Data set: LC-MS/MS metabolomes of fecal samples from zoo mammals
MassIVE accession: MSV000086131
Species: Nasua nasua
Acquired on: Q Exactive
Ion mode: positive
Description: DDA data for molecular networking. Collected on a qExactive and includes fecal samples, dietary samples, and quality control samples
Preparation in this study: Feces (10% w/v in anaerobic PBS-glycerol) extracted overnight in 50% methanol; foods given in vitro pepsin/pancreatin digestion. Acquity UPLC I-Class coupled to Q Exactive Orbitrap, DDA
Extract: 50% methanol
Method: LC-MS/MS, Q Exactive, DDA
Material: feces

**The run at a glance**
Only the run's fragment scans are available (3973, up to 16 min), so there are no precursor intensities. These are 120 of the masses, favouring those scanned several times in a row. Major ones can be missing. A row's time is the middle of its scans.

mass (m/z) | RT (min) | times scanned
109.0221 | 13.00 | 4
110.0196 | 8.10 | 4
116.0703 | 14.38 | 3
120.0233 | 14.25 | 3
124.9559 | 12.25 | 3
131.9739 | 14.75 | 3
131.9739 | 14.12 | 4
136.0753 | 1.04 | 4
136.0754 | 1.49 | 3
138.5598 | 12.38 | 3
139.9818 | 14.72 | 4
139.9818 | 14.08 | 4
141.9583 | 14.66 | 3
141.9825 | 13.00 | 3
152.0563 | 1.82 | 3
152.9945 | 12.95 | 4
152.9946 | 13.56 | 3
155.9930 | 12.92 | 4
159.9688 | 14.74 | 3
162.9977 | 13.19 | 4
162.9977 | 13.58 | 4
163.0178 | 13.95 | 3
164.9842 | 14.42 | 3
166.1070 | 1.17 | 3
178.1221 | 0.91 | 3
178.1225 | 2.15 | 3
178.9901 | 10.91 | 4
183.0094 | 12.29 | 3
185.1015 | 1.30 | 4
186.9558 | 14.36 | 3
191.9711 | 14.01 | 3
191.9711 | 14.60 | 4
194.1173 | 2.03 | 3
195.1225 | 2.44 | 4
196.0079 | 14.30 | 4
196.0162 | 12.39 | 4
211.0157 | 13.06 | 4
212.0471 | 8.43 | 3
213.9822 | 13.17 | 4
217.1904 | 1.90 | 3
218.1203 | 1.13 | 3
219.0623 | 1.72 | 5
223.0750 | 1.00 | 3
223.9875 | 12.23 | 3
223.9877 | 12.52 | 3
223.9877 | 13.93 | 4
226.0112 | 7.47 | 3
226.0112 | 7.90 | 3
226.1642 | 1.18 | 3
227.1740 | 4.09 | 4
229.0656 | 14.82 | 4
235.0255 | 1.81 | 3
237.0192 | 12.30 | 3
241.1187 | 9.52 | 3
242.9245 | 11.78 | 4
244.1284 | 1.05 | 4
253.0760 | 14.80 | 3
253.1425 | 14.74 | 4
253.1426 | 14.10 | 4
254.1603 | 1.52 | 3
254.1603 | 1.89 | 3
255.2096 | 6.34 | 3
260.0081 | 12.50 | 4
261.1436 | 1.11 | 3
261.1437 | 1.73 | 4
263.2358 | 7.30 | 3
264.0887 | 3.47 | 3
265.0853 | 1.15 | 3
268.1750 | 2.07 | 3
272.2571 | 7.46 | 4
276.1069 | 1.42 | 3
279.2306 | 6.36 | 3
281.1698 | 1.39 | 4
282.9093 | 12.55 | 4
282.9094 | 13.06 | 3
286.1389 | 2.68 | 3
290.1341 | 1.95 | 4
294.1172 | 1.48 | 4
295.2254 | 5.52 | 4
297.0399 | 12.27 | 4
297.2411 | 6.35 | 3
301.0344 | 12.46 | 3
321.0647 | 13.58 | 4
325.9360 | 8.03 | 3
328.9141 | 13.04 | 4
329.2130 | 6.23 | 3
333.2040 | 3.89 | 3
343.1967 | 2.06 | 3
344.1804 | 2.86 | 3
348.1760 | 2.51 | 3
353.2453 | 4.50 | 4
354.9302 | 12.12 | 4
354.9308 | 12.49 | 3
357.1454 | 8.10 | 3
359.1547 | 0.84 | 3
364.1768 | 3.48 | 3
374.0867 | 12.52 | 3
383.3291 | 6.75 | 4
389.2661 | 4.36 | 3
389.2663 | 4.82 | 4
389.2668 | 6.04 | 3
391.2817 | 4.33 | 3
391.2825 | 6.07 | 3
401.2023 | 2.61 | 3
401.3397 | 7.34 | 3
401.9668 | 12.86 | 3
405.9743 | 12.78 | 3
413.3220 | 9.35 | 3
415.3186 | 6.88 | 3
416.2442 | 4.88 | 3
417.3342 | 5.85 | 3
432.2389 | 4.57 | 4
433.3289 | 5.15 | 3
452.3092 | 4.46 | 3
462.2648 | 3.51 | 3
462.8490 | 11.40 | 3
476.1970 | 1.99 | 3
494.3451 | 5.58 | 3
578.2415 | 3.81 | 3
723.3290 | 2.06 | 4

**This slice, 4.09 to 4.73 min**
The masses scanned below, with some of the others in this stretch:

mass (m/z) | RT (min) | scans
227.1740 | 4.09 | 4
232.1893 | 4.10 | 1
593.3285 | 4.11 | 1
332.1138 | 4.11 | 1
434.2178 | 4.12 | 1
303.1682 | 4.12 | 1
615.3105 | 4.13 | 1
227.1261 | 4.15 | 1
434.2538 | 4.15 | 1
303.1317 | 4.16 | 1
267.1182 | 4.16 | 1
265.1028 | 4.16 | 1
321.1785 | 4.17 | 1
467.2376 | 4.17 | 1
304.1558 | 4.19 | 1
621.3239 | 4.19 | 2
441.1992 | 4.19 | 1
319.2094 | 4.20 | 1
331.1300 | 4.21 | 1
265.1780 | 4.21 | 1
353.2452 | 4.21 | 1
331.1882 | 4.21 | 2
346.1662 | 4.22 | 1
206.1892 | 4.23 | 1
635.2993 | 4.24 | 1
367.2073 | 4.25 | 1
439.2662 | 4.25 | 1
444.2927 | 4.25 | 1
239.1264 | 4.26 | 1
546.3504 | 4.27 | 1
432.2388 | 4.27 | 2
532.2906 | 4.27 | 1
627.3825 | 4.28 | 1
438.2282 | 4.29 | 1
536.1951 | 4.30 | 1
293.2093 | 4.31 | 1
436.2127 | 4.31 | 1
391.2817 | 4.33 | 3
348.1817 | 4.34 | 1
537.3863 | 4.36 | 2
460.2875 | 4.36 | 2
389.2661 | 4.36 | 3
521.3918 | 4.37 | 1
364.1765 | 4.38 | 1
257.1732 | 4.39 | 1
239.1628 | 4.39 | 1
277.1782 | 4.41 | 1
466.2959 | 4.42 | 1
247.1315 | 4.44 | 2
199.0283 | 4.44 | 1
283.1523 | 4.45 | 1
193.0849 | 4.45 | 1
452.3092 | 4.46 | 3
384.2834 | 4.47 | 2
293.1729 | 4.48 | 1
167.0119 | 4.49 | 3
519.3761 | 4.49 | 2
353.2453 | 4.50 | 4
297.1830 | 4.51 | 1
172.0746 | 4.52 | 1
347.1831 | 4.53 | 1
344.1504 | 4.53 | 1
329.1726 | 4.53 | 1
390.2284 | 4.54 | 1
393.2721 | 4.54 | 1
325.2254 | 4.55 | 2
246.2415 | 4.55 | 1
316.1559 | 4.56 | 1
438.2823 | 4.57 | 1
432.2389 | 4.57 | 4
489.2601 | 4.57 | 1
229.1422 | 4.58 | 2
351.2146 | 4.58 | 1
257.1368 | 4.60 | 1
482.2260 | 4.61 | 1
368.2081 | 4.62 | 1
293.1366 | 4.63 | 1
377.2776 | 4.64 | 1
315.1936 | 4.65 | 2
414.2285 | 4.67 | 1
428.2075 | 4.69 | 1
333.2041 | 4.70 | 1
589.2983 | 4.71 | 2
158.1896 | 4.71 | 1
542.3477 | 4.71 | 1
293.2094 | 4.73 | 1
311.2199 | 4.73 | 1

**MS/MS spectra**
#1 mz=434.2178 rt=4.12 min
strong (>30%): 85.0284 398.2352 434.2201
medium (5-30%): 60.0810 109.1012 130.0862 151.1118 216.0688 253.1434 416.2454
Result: Low-mass fragments fit 151.1118 C10H15O+, 130.0862 C6H12NO2+, 109.1012 C8H13+, 85.0284 C4H5O2+, 60.0810 C3H10N+. Commonly read as 85.0284 (the acylcarnitine marker), though other structures fit.

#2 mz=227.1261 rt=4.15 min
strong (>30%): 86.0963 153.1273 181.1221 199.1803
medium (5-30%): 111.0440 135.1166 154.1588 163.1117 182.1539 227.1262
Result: Precursor loses CH2O2 to 181.1221, CH2O2 + H2O to 163.1117, C2H2O3 to 153.1273. Low-mass fragments fit 163.1117 C11H15O+, 153.1273 C10H17O+, 135.1166 C10H15+, 111.0440 C6H7O2+, 86.0963 C5H12N+. Commonly read as 86.0963 (leucine or isoleucine immonium), though other structures fit.

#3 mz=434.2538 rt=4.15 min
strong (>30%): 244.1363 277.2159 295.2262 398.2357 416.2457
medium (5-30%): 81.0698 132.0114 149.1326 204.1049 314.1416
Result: Likely formula C21H39NO6S ([M+H]+, ion C21H40NO6S+).
Assigned peaks:
416.2457 C21H38NO5S+ (H2O lost)
398.2357 C21H36NO4S+ (2 H2O lost)
295.2262 C18H31O3+ (C3H9NO3S lost)
277.2159 C18H29O2+
244.1363 C12H22NO2S+ (C9H18O4 lost)
204.1049 C9H18NO2S+
149.1326 C11H17+
132.0114 C4H6NO2S+
81.0698 C6H9+

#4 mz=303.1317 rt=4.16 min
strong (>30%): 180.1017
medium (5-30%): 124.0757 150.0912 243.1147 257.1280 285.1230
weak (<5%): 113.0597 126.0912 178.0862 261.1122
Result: Likely formula C16H18N2O4 ([M+H]+, ion C16H19N2O4+).
Assigned peaks:
285.1230 C16H17N2O3+ (H2O lost)
257.1280 C15H17N2O2+ (CH2O2 lost)
180.1017 C10H14NO2+ (C6H5NO2 lost)
150.0912 C9H12NO+ (C7H7NO3 lost)
124.0757 C7H10NO+ (C9H9NO3 lost)

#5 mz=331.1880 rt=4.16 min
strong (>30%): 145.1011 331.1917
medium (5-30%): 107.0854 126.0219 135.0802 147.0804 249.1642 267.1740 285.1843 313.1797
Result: Composition C20H27O4+; not identified further.
Assigned peaks:
331.1917 precursor
313.1797 C20H25O3+ (H2O lost)
285.1843 C19H25O2+ (CH2O2 lost)
267.1740 C19H23O+ (CH2O2 + H2O lost)
249.1642 C19H21+
147.0804 C10H11O+ (C10H16O3 lost)
145.1011 C11H13+ (C9H14O4 lost)
135.0802 C9H11O+ (C11H16O3 lost)
107.0854 C8H11+

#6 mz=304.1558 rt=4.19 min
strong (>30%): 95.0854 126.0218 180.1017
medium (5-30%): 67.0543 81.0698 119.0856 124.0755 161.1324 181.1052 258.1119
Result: Composition C14H26NO4S+; not identified further.
Assigned peaks:
180.1017 C10H14NO2+
161.1324 C12H17+
126.0218 C2H8NO3S+ (C12H18O lost)
124.0755 C7H10NO+ (C7H16O3S lost)
119.0856 C9H11+
95.0854 C7H11+
81.0698 C6H9+
67.0543 C5H7+

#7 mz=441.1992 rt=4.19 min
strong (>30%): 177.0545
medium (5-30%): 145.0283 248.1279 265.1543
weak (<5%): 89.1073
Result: Diferuloyl putrescine, COc1cc(C=CC(=O)NCCCCNC(=O)C=Cc2ccc(O)c(OC)c2)ccc1O; C24H28N2O6, [M+H]+. No standard was run.
Assigned peaks:
265.1543 C14H21N2O3+ (C10H8O3 lost)
248.1279 C14H18NO3+ (C10H11NO3 lost)
177.0545 C10H9O3+ feruloyl acylium
145.0283 C9H5O2+
Ranked candidates for C24H28N2O6 [M+H]+:
Diferuloyl putrescine, COc1cc(C=CC(=O)NCCCCNC(=O)C=Cc2ccc(O)c(OC)c2)ccc1O: 0.95
other: 0.05

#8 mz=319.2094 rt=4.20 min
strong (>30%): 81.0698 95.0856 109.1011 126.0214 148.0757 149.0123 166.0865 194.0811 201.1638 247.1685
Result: Low-mass fragments fit 166.0865 C9H12NO2+, 109.1011 C8H13+, 95.0856 C7H11+, 81.0698 C6H9+.

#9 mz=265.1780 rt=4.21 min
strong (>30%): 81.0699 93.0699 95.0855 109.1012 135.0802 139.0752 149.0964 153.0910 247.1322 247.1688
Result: Precursor loses H2O to 247.1688. Low-mass fragments fit 135.0802 C9H11O+, 109.1012 C8H13+, 95.0855 C7H11+, 93.0699 C7H9+, 81.0699 C6H9+.

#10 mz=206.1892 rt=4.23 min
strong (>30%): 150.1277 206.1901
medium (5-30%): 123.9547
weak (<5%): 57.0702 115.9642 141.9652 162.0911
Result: Composition C14H24N+; not identified further.
Assigned peaks:
206.1901 precursor
150.1277 C10H16N+ (C4H8 lost)
57.0702 C4H9+ (C10H15N lost)
Ranked candidates for C14H23N [M+H]+:
N,N-dibutylaniline, CCCCN(CCCC)c1ccccc1: 0.14
other: 0.86

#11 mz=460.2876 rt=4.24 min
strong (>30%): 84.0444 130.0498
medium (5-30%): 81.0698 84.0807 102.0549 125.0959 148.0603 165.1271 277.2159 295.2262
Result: Likely formula C23H41NO8 ([M+H]+, ion C23H42NO8+).
Assigned peaks:
295.2262 C18H31O3+ (C5H11NO5 lost)
277.2159 C18H29O2+ (C5H13NO6 lost)
165.1271 C11H17O+
148.0603 C5H10NO4+
130.0498 C5H8NO3+
125.0959 C8H13O+
102.0549 C4H8NO2+
84.0807 C5H10N+
84.0444 C4H6NO+
81.0698 C6H9+

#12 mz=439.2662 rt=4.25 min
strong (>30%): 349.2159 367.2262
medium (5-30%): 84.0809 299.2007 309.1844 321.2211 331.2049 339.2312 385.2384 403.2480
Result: Precursor loses 2 H2O to 403.2480. Low-mass fragments fit 84.0809 C5H10N+.

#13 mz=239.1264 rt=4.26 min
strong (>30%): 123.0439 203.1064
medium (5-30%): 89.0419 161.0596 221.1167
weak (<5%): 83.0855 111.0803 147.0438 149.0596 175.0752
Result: Likely formula C13H18O4 ([M+H]+, ion C13H19O4+).
Assigned peaks:
221.1167 C13H17O3+ (H2O lost)
203.1064 C13H15O2+ (2 H2O lost)
175.0752 C11H11O2+
161.0596 C10H9O2+
149.0596 C9H9O2+ (C4H10O2 lost)
123.0439 C7H7O2+ (C6H12O2 lost)
Ranked candidates for C13H18O4 [M+H]+:
7-(3,5-dihydroxyphenyl)heptanoic acid, O=C(O)CCCCCCc1cc(O)cc(O)c1 (in silico): 0.19
other: 0.81

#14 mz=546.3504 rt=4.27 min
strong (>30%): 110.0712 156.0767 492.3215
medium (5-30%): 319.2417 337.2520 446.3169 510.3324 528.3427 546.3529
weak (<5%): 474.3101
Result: Likely formula C30H47N3O6 ([M+H]+, ion C30H48N3O6+).
Assigned peaks:
546.3529 precursor
528.3427 C30H46N3O5+ (H2O lost)
510.3324 C30H44N3O4+ (2 H2O lost)
492.3215 C30H42N3O3+ (3 H2O lost)
446.3169 C29H40N3O+
337.2520 C24H33O+
319.2417 C24H31+
156.0767 C6H10N3O2+
110.0712 C5H8N3+
Ranked candidates for C30H47N3O6 [M+H]+:
His-CA, CC(CCC(=O)NC(Cc1cnc[nH]1)C(=O)O)C1CCC2C3C(O)CC4CC(O)CCC4(C)C3CC(O)C12C: 0.14
His-bMCA, CC(CCC(=O)NC(Cc1cnc[nH]1)C(=O)O)C1CCC2C3C(O)C(O)C4CC(O)CCC4(C)C3CCC12C (in silico): 0.08
other: 0.78

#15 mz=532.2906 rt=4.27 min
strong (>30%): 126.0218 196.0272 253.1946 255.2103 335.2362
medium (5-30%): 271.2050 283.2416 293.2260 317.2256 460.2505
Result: Likely formula C26H45NO8S ([M+H]+, ion C26H46NO8S+).
Assigned peaks:
460.2505 C26H38NO4S+
335.2362 C24H31O+
317.2256 C24H29+
283.2416 C21H31+
271.2050 C19H27O+
255.2103 C19H27+
253.1946 C19H25+
196.0272 C5H10NO5S+
126.0218 C2H8NO3S+

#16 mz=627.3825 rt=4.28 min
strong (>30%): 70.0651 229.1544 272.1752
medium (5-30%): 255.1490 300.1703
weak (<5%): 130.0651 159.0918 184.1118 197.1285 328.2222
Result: Composition C33H51N6O6+; not identified further.
Assigned peaks:
328.2222 C16H30N3O4+
300.1703 C17H22N3O2+
272.1752 C16H22N3O+
255.1490 C16H19N2O+
229.1544 C11H21N2O3+
159.0918 C10H11N2+
70.0651 C4H8N+

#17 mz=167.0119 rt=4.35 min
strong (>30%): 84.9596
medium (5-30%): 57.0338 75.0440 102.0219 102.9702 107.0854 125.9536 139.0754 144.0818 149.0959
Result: Reads as calcium adduct ion (CaC5H7N2O2+). This scan alone may not settle the call.

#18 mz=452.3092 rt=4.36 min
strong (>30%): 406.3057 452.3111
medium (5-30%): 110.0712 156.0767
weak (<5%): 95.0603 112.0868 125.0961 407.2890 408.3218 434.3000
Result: Likely formula C24H41N3O5 ([M+H]+, ion C24H42N3O5+). Class: Carboxylic acids and derivatives.
Assigned peaks:
452.3111 precursor
434.3000 C24H40N3O4+ (H2O lost)
408.3218 C23H42N3O3+ (CO2 lost)
407.2890 C23H39N2O4+ (CH3NO lost)
406.3057 C23H40N3O3+ (CH2O2 lost)
156.0767 C6H10N3O2+
125.0961 C8H13O+
112.0868 C5H10N3+
110.0712 C5H8N3+
95.0603 C5H7N2+
Ranked candidates for C24H41N3O5 [M+H]+:
O=C(O)CCCCCCCCCCCCCCCCC(=O)NC(Cc1cnc[nH]1)C(=O)O (in silico): 0.12
O=C(CCCCCCCC1OC1CCCCCCCCO)NC(Cc1cnc[nH]1)C(=O)O (in silico): 0.04
other: 0.84

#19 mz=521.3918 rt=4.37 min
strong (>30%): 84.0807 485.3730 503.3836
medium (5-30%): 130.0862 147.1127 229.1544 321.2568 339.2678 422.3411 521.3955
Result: Likely formula C30H52N2O5 ([M+H]+, ion C30H53N2O5+).
Assigned peaks:
521.3955 precursor
503.3836 C30H51N2O4+ (H2O lost)
485.3730 C30H49N2O3+ (2 H2O lost)
422.3411 C29H44NO+
229.1544 C11H21N2O3+
147.1127 C6H15N2O2+
130.0862 C6H12NO2+
84.0807 C5H10N+

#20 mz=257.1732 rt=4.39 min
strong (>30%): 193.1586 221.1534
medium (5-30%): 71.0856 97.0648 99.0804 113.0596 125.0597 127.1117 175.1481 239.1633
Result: Composition C14H25O4+; not identified further.
Assigned peaks:
239.1633 C14H23O3+ (H2O lost)
221.1534 C14H21O2+ (2 H2O lost)
193.1586 C13H21O+ (CH2O2 + H2O lost)
175.1481 C13H19+
127.1117 C8H15O+ (C6H10O3 lost)
125.0597 C7H9O2+ (C7H16O2 lost)
113.0596 C6H9O2+ (C8H16O2 lost)
99.0804 C6H11O+ (C8H14O3 lost)
97.0648 C6H9O+ (C8H16O3 lost)
71.0856 C5H11+ (C9H14O4 lost)

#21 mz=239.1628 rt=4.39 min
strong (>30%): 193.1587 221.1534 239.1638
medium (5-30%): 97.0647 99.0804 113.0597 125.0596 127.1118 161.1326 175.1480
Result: Composition C14H23O3+; not identified further.
Assigned peaks:
239.1638 precursor
221.1534 C14H21O2+ (H2O lost)
193.1587 C13H21O+ (CH2O2 lost)
175.1480 C13H19+ (CH2O2 + H2O lost)
161.1326 C12H17+ (C2H6O3 lost)
127.1118 C8H15O+ (C6H8O2 lost)
125.0596 C7H9O2+ (C7H14O lost)
113.0597 C6H9O2+ (C8H14O lost)
99.0804 C6H11O+ (C8H12O2 lost)
97.0647 C6H9O+ (C8H14O2 lost)
Ranked candidates for C14H22O3 [M+H]+:
3,4-Dimethyl-5-pentyl-2-furanpropanoic acid, CCCCCc1oc(CCC(=O)O)c(C)c1C: 0.07
other: 0.93

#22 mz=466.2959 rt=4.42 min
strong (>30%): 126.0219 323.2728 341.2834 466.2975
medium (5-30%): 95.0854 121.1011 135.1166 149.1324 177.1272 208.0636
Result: C26H45NO5S, seen as [M+H-H2O]+. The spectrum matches Taurolithocholic acid, CC(CCC(O)=NCCS(=O)(=O)O)C1CCC2C3CCC4CC(O)CCC4(C)C3CCC12C (MSI level 2).
Assigned peaks:
466.2975 precursor
341.2834 C24H37O+ (C2H7NO3S lost)
323.2728 C24H35+
208.0636 C7H14NO4S+
177.1272 C12H17O+
149.1324 C11H17+
135.1166 C10H15+
126.0219 C2H8NO3S+
121.1011 C9H13+
95.0854 C7H11+

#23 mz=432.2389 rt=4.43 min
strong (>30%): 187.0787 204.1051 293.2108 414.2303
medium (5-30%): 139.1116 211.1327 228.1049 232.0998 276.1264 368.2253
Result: Likely formula C21H37NO6S ([M+H]+, ion C21H38NO6S+).
Assigned peaks:
414.2303 C21H36NO5S+ (H2O lost)
368.2253 C20H34NO3S+ (CH2O2 + H2O lost)
293.2108 C18H29O3+ (C3H9NO3S lost)
276.1264 C12H22NO4S+ (C9H16O2 lost)
232.0998 C10H18NO3S+
228.1049 C11H18NO2S+
211.1327 C12H19O3+
204.1051 C9H18NO2S+
187.0787 C9H15O2S+
139.1116 C9H15O+

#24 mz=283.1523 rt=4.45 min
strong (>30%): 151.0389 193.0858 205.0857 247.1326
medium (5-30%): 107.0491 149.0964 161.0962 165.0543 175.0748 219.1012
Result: Likely formula C15H22O5 ([M+H]+, ion C15H23O5+).
Assigned peaks:
247.1326 C15H19O3+ (2 H2O lost)
219.1012 C13H15O3+
205.0857 C12H13O3+
193.0858 C11H13O3+ (C4H10O2 lost)
165.0543 C9H9O3+ (C6H14O2 lost)
161.0962 C11H13O+ (C4H10O4 lost)
151.0389 C8H7O3+ (C7H16O2 lost)
149.0964 C10H13O+ (C5H10O4 lost)
107.0491 C7H7O+ (C8H16O4 lost)

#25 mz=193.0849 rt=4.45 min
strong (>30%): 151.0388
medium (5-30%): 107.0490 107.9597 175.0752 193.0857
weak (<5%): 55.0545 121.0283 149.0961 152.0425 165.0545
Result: Composition C11H13O3+; not identified further.
Assigned peaks:
193.0857 precursor
175.0752 C11H11O2+ (H2O lost)
165.0545 C9H9O3+ (C2H4 lost)
151.0388 C8H7O3+ (C3H6 lost)
149.0961 C10H13O+ (CO2 lost)
107.0490 C7H7O+ (C4H6O2 lost)

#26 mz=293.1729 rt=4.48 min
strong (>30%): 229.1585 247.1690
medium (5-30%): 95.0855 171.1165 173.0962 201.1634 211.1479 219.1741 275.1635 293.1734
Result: Likely formula C17H24O4 ([M+H]+, ion C17H25O4+).
Assigned peaks:
293.1734 precursor
275.1635 C17H23O3+ (H2O lost)
247.1690 C16H23O2+ (CH2O2 lost)
229.1585 C16H21O+ (CH2O2 + H2O lost)
219.1741 C15H23O+ (C2H2O3 lost)
211.1479 C16H19+
201.1634 C15H21+ (C2H4O4 lost)
173.0962 C12H13O+ (C5H12O3 lost)
171.1165 C13H15+ (C4H10O4 lost)
95.0855 C7H11+ (C10H14O4 lost)
Ranked candidates for C17H24O4 [M+H]+:
Aquilarabietic acid K, CC1(C(=O)O)CCCC2(C)C3CCC(=O)CC3C(=O)CC12: 0.40
CC1(C(=O)O)CCCC2(C)C1CCC13OC1C(=O)CCC23: 0.06
CC1(C(=O)O)CCCC2(C)C1CCC1=CC(=O)CCC12O: 0.05
other: 0.49

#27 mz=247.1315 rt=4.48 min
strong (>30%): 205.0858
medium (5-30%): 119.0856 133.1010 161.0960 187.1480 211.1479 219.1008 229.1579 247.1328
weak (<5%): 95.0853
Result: Appears at about the same time as scan 24, and together they fit one molecule, C15H22O5, as [M+H]+ there and [M+H-2H2O]+ here. That would make the ion C15H19O3+.
Assigned peaks:
247.1328 precursor
219.1008 C13H15O3+ (C2H4 lost)
205.0858 C12H13O3+ (C3H6 lost)
161.0960 C11H13O+ (C4H6O2 lost)
133.1010 C10H13+ (C5H6O3 lost)
119.0856 C9H11+ (C6H8O3 lost)
95.0853 C7H11+ (C8H8O3 lost)

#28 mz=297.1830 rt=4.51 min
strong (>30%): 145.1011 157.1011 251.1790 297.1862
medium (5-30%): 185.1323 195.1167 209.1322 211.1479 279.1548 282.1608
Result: Composition C20H25O2+; not identified further.
Assigned peaks:
297.1862 precursor
251.1790 C19H23+ (CH2O2 lost)
211.1479 C16H19+ (C4H6O2 lost)
209.1322 C16H17+ (C4H8O2 lost)
195.1167 C15H15+ (C5H10O2 lost)
185.1323 C14H17+ (C6H8O2 lost)
157.1011 C12H13+ (C8H12O2 lost)
145.1011 C11H13+ (C9H12O2 lost)

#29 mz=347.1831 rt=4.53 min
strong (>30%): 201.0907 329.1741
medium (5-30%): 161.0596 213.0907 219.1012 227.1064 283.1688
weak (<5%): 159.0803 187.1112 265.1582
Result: Composition C20H27O5+; not identified further.
Assigned peaks:
329.1741 C20H25O4+ (H2O lost)
283.1688 C19H23O2+ (CH2O2 + H2O lost)
265.1582 C19H21O+
227.1064 C15H15O2+ (C5H12O3 lost)
219.1012 C13H15O3+ (C7H12O2 lost)
213.0907 C14H13O2+ (C6H14O3 lost)
201.0907 C13H13O2+ (C7H14O3 lost)
161.0596 C10H9O2+ (C10H18O3 lost)
159.0803 C11H11O+ (C9H16O4 lost)

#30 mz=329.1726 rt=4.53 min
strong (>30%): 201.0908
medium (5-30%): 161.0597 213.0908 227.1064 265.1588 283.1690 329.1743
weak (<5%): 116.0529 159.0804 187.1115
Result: Composition C20H25O4+; not identified further. Class: Prenol lipids.
Assigned peaks:
329.1743 precursor
283.1690 C19H23O2+ (CH2O2 lost)
265.1588 C19H21O+ (CH2O2 + H2O lost)
227.1064 C15H15O2+ (C5H10O2 lost)
213.0908 C14H13O2+ (C6H12O2 lost)
201.0908 C13H13O2+ (C7H12O2 lost)
161.0597 C10H9O2+ (C10H16O2 lost)

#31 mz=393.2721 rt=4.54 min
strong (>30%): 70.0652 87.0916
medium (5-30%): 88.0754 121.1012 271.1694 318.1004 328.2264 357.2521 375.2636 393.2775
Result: Likely formula C22H36N2O4 ([M+H]+, ion C22H37N2O4+).
Assigned peaks:
393.2775 precursor
375.2636 C22H35N2O3+ (H2O lost)
357.2521 C22H33N2O2+ (2 H2O lost)
328.2264 C21H30NO2+
121.1012 C9H13+
88.0754 C4H10NO+
87.0916 C4H11N2+
70.0652 C4H8N+

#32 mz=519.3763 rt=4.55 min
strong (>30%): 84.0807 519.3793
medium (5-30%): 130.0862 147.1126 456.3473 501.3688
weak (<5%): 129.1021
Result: Likely formula C30H50N2O5 ([M+H]+, ion C30H51N2O5+).
Assigned peaks:
519.3793 precursor
501.3688 C30H49N2O4+ (H2O lost)
456.3473 C29H46NO3+ (CH5NO2 lost)
147.1126 C6H15N2O2+
130.0862 C6H12NO2+
129.1021 C6H13N2O+
84.0807 C5H10N+
Ranked candidates for C30H50N2O5 [M+H]+:
CC(CCC(=O)NC(CCCCN)C(=O)O)C1CCC2C3C(=O)CC4CC(O)CCC4(C)C3CCC12C (in silico): 0.11
CC(CCC(=O)NC(CCCCN)C(=O)O)C12CCC3C4C(O)CC5CC(O)CCC5(C)C4CCC31C2: 0.03
other: 0.86

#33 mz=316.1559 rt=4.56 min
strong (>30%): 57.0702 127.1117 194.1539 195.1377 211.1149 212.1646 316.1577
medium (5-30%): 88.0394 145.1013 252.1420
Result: Composition C15H26NO4S+; not identified further.
Assigned peaks:
316.1577 precursor
252.1420 C14H22NOS+ (CH2O2 + H2O lost)
212.1646 C12H22NO2+ (C3H4O2S lost)
211.1149 C12H19OS+ (C3H7NO3 lost)
195.1377 C12H19O2+ (C3H7NO2S lost)
194.1539 C12H20NO+ (C3H6O3S lost)
145.1013 C11H13+
127.1117 C8H15O+ (C7H11NO3S lost)
88.0394 C3H6NO2+
57.0702 C4H9+

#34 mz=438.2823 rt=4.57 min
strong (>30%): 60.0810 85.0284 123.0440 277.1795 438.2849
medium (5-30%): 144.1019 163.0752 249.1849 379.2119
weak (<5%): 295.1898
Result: Lipid: CAR 17:4;O2 (C24H39NO6, [M+H]+).
Assigned peaks:
438.2849 precursor
379.2119 C21H31O6+ (C3H9N lost)
277.1795 C17H25O3+ (C7H15NO3 lost)
249.1849 C16H25O2+ (C8H15NO4 lost)
163.0752 C10H11O2+
144.1019 C7H14NO2+
123.0440 C7H7O2+
85.0284 C4H5O2+
60.0810 C3H10N+

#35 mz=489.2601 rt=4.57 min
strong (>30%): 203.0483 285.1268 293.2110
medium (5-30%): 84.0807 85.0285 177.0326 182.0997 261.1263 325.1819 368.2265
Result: Ion formula probably C23H41N2O7S+.
Assigned peaks:
368.2265 C20H34NO3S+ (C3H7NO4 lost)
325.1819 C18H29O3S+ (C5H12N2O4 lost)
293.2110 C18H29O3+ (C5H12N2O4S lost)
285.1268 C13H21N2O3S+
182.0997 C10H16NS+
85.0285 C4H5O2+
84.0807 C5H10N+
Ranked candidates for C23H40N2O7S [M+H]+:
CCCCCC(O)C(C=CC(=O)CCCCCCCC(=O)O)SCC(N)C(=O)NCC(=O)O (in silico): 0.20
other: 0.80

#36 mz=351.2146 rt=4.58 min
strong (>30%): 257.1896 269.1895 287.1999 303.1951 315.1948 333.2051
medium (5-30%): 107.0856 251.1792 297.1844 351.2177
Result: Composition C20H31O5+; not identified further. Class: Prenol lipids.
Assigned peaks:
351.2177 precursor
333.2051 C20H29O4+ (H2O lost)
315.1948 C20H27O3+ (2 H2O lost)
303.1951 C19H27O3+ (CH4O2 lost)
297.1844 C20H25O2+ (3 H2O lost)
287.1999 C19H27O2+ (CH2O2 + H2O lost)
269.1895 C19H25O+
257.1896 C18H25O+ (C2H6O4 lost)
251.1792 C19H23+
107.0856 C8H11+

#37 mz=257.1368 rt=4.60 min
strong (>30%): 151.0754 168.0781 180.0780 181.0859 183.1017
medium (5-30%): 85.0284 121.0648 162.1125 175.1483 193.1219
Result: Likely formula C13H20O5 ([M+H]+, ion C13H21O5+).
Assigned peaks:
193.1219 C12H17O2+ (CH2O2 + H2O lost)
183.1017 C10H15O3+ (C3H6O2 lost)
181.0859 C10H13O3+ (C3H8O2 lost)
180.0780 C10H12O3+•
168.0781 C9H12O3+•
151.0754 C9H11O2+ (C4H10O3 lost)
121.0648 C8H9O+ (C5H12O4 lost)
85.0284 C4H5O2+ (C9H16O3 lost)

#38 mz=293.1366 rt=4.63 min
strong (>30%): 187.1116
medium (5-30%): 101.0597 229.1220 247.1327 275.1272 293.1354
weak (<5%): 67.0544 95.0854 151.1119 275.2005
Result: Likely formula C16H20O5 ([M+H]+, ion C16H21O5+).
Assigned peaks:
293.1354 precursor
275.1272 C16H19O4+ (H2O lost)
247.1327 C15H19O3+ (CH2O2 lost)
229.1220 C15H17O2+ (CH2O2 + H2O lost)
187.1116 C13H15O+ (C3H6O4 lost)
101.0597 C5H9O2+ (C11H12O3 lost)

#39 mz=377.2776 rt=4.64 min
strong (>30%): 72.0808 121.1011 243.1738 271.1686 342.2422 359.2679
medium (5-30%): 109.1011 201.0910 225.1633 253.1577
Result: Likely formula C22H36N2O3 ([M+H]+, ion C22H37N2O3+).
Assigned peaks:
359.2679 C22H35N2O2+ (H2O lost)
342.2422 C22H32NO2+ (H2O + NH3 lost)
243.1738 C17H23O+ (C5H14N2O2 lost)
201.0910 C13H13O2+
121.1011 C9H13+
109.1011 C8H13+
72.0808 C4H10N+

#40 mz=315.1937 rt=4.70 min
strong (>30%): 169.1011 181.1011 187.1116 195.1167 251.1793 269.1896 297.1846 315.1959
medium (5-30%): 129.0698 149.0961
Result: Composition C20H27O3+; not identified further.
Assigned peaks:
315.1959 precursor
297.1846 C20H25O2+ (H2O lost)
269.1896 C19H25O+ (CH2O2 lost)
251.1793 C19H23+ (CH2O2 + H2O lost)
195.1167 C15H15+ (C5H12O3 lost)
187.1116 C13H15O+ (C7H12O2 lost)
181.1011 C14H13+ (C6H14O3 lost)
169.1011 C13H13+ (C7H14O3 lost)
149.0961 C10H13O+ (C10H14O2 lost)
129.0698 C10H9+ (C10H18O3 lost)

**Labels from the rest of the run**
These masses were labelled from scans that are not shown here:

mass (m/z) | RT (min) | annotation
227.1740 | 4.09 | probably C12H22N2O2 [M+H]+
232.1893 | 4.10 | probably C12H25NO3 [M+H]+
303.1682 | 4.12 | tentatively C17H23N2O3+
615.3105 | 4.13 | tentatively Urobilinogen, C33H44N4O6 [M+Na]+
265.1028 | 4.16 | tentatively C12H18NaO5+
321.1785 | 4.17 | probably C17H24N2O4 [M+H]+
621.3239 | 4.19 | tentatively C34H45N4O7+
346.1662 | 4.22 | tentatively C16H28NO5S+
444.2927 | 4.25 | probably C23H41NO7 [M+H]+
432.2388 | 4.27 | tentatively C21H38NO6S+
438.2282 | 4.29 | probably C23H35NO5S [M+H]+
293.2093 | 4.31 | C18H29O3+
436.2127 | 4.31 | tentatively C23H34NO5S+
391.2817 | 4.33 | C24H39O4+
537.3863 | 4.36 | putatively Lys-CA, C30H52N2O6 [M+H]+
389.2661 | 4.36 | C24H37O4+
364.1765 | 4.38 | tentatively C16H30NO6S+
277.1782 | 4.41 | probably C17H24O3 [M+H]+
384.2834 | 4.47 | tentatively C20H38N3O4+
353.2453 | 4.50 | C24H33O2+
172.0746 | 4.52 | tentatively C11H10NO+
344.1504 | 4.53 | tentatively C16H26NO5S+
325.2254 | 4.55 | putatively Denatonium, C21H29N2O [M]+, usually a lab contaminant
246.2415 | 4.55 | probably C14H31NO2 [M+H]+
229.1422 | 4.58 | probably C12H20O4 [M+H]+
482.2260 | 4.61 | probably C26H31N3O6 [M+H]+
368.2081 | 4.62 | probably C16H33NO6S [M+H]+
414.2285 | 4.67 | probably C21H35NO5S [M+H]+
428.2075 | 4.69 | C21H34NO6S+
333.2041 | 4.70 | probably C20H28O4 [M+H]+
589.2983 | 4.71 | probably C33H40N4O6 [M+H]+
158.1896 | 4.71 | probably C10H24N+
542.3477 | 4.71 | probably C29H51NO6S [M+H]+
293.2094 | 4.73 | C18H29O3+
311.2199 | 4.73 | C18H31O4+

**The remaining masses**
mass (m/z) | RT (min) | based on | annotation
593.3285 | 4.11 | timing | probably [M+H]+ of the molecule that gives 615.3105 (tentatively Urobilinogen)
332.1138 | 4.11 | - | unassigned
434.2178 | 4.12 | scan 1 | unassigned
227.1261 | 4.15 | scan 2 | unassigned
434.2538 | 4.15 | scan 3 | probably C21H39NO6S [M+H]+
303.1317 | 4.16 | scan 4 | probably C16H18N2O4 [M+H]+
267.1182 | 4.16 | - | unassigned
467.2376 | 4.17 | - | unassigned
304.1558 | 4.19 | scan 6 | C14H26NO4S+
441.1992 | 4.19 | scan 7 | Diferuloyl putrescine, C24H28N2O6 [M+H]+
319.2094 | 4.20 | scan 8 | unassigned
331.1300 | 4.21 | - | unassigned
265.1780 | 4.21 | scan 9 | unassigned
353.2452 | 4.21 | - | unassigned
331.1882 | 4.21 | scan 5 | C20H27O4+
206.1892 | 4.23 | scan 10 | C14H24N+
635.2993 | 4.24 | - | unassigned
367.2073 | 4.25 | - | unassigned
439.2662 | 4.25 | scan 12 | unassigned
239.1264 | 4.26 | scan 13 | probably C13H18O4 [M+H]+
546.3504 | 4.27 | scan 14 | probably C30H47N3O6 [M+H]+
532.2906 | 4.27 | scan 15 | probably C26H45NO8S [M+H]+
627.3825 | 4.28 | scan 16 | C33H51N6O6+
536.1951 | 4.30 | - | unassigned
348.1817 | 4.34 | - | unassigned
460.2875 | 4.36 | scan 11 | probably C23H41NO8 [M+H]+
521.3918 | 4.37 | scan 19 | probably C30H52N2O5 [M+H]+
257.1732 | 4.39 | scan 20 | C14H25O4+
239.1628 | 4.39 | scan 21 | C14H23O3+
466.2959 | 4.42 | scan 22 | putatively Taurolithocholic acid, C26H45NO5S [M+H-H2O]+
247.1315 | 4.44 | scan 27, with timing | probably [M+H-2H2O]+ of the molecule that gives 283.1523 (C15H22O5)
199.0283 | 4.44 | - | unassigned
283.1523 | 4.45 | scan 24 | probably C15H22O5 [M+H]+
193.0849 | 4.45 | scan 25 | C11H13O3+
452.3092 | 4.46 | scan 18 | probably C24H41N3O5 [M+H]+
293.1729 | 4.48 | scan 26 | probably C17H24O4 [M+H]+
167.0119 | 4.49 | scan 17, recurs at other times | probably a calcium adduct ion (perhaps background, or a peak's tail)
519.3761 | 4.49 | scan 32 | probably C30H50N2O5 [M+H]+
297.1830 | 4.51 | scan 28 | C20H25O2+
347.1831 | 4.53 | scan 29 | C20H27O5+
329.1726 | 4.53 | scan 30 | C20H25O4+
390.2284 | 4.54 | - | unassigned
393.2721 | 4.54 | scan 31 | probably C22H36N2O4 [M+H]+
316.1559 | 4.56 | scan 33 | C15H26NO4S+
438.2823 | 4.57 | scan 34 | CAR 17:4;O2, C24H39NO6 [M+H]+
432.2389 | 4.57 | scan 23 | probably C21H37NO6S [M+H]+
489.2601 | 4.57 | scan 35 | tentatively C23H41N2O7S+
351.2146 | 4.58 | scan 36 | C20H31O5+
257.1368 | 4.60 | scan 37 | probably C13H20O5 [M+H]+
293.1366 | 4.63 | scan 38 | probably C16H20O5 [M+H]+
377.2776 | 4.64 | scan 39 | probably C22H36N2O3 [M+H]+
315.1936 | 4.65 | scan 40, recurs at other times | C20H27O3+ (perhaps background, or a peak's tail)

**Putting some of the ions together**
- At 4.13 min, 2 masses probably come from one molecule, tentatively Urobilinogen (C33H44N4O6): 615.3105 [M+Na]+ and 593.3285 [M+H]+.
- At 4.45 min, 2 masses probably come from one molecule, C15H22O5: 283.1523 [M+H]+ and 247.1315 [M+H-2H2O]+.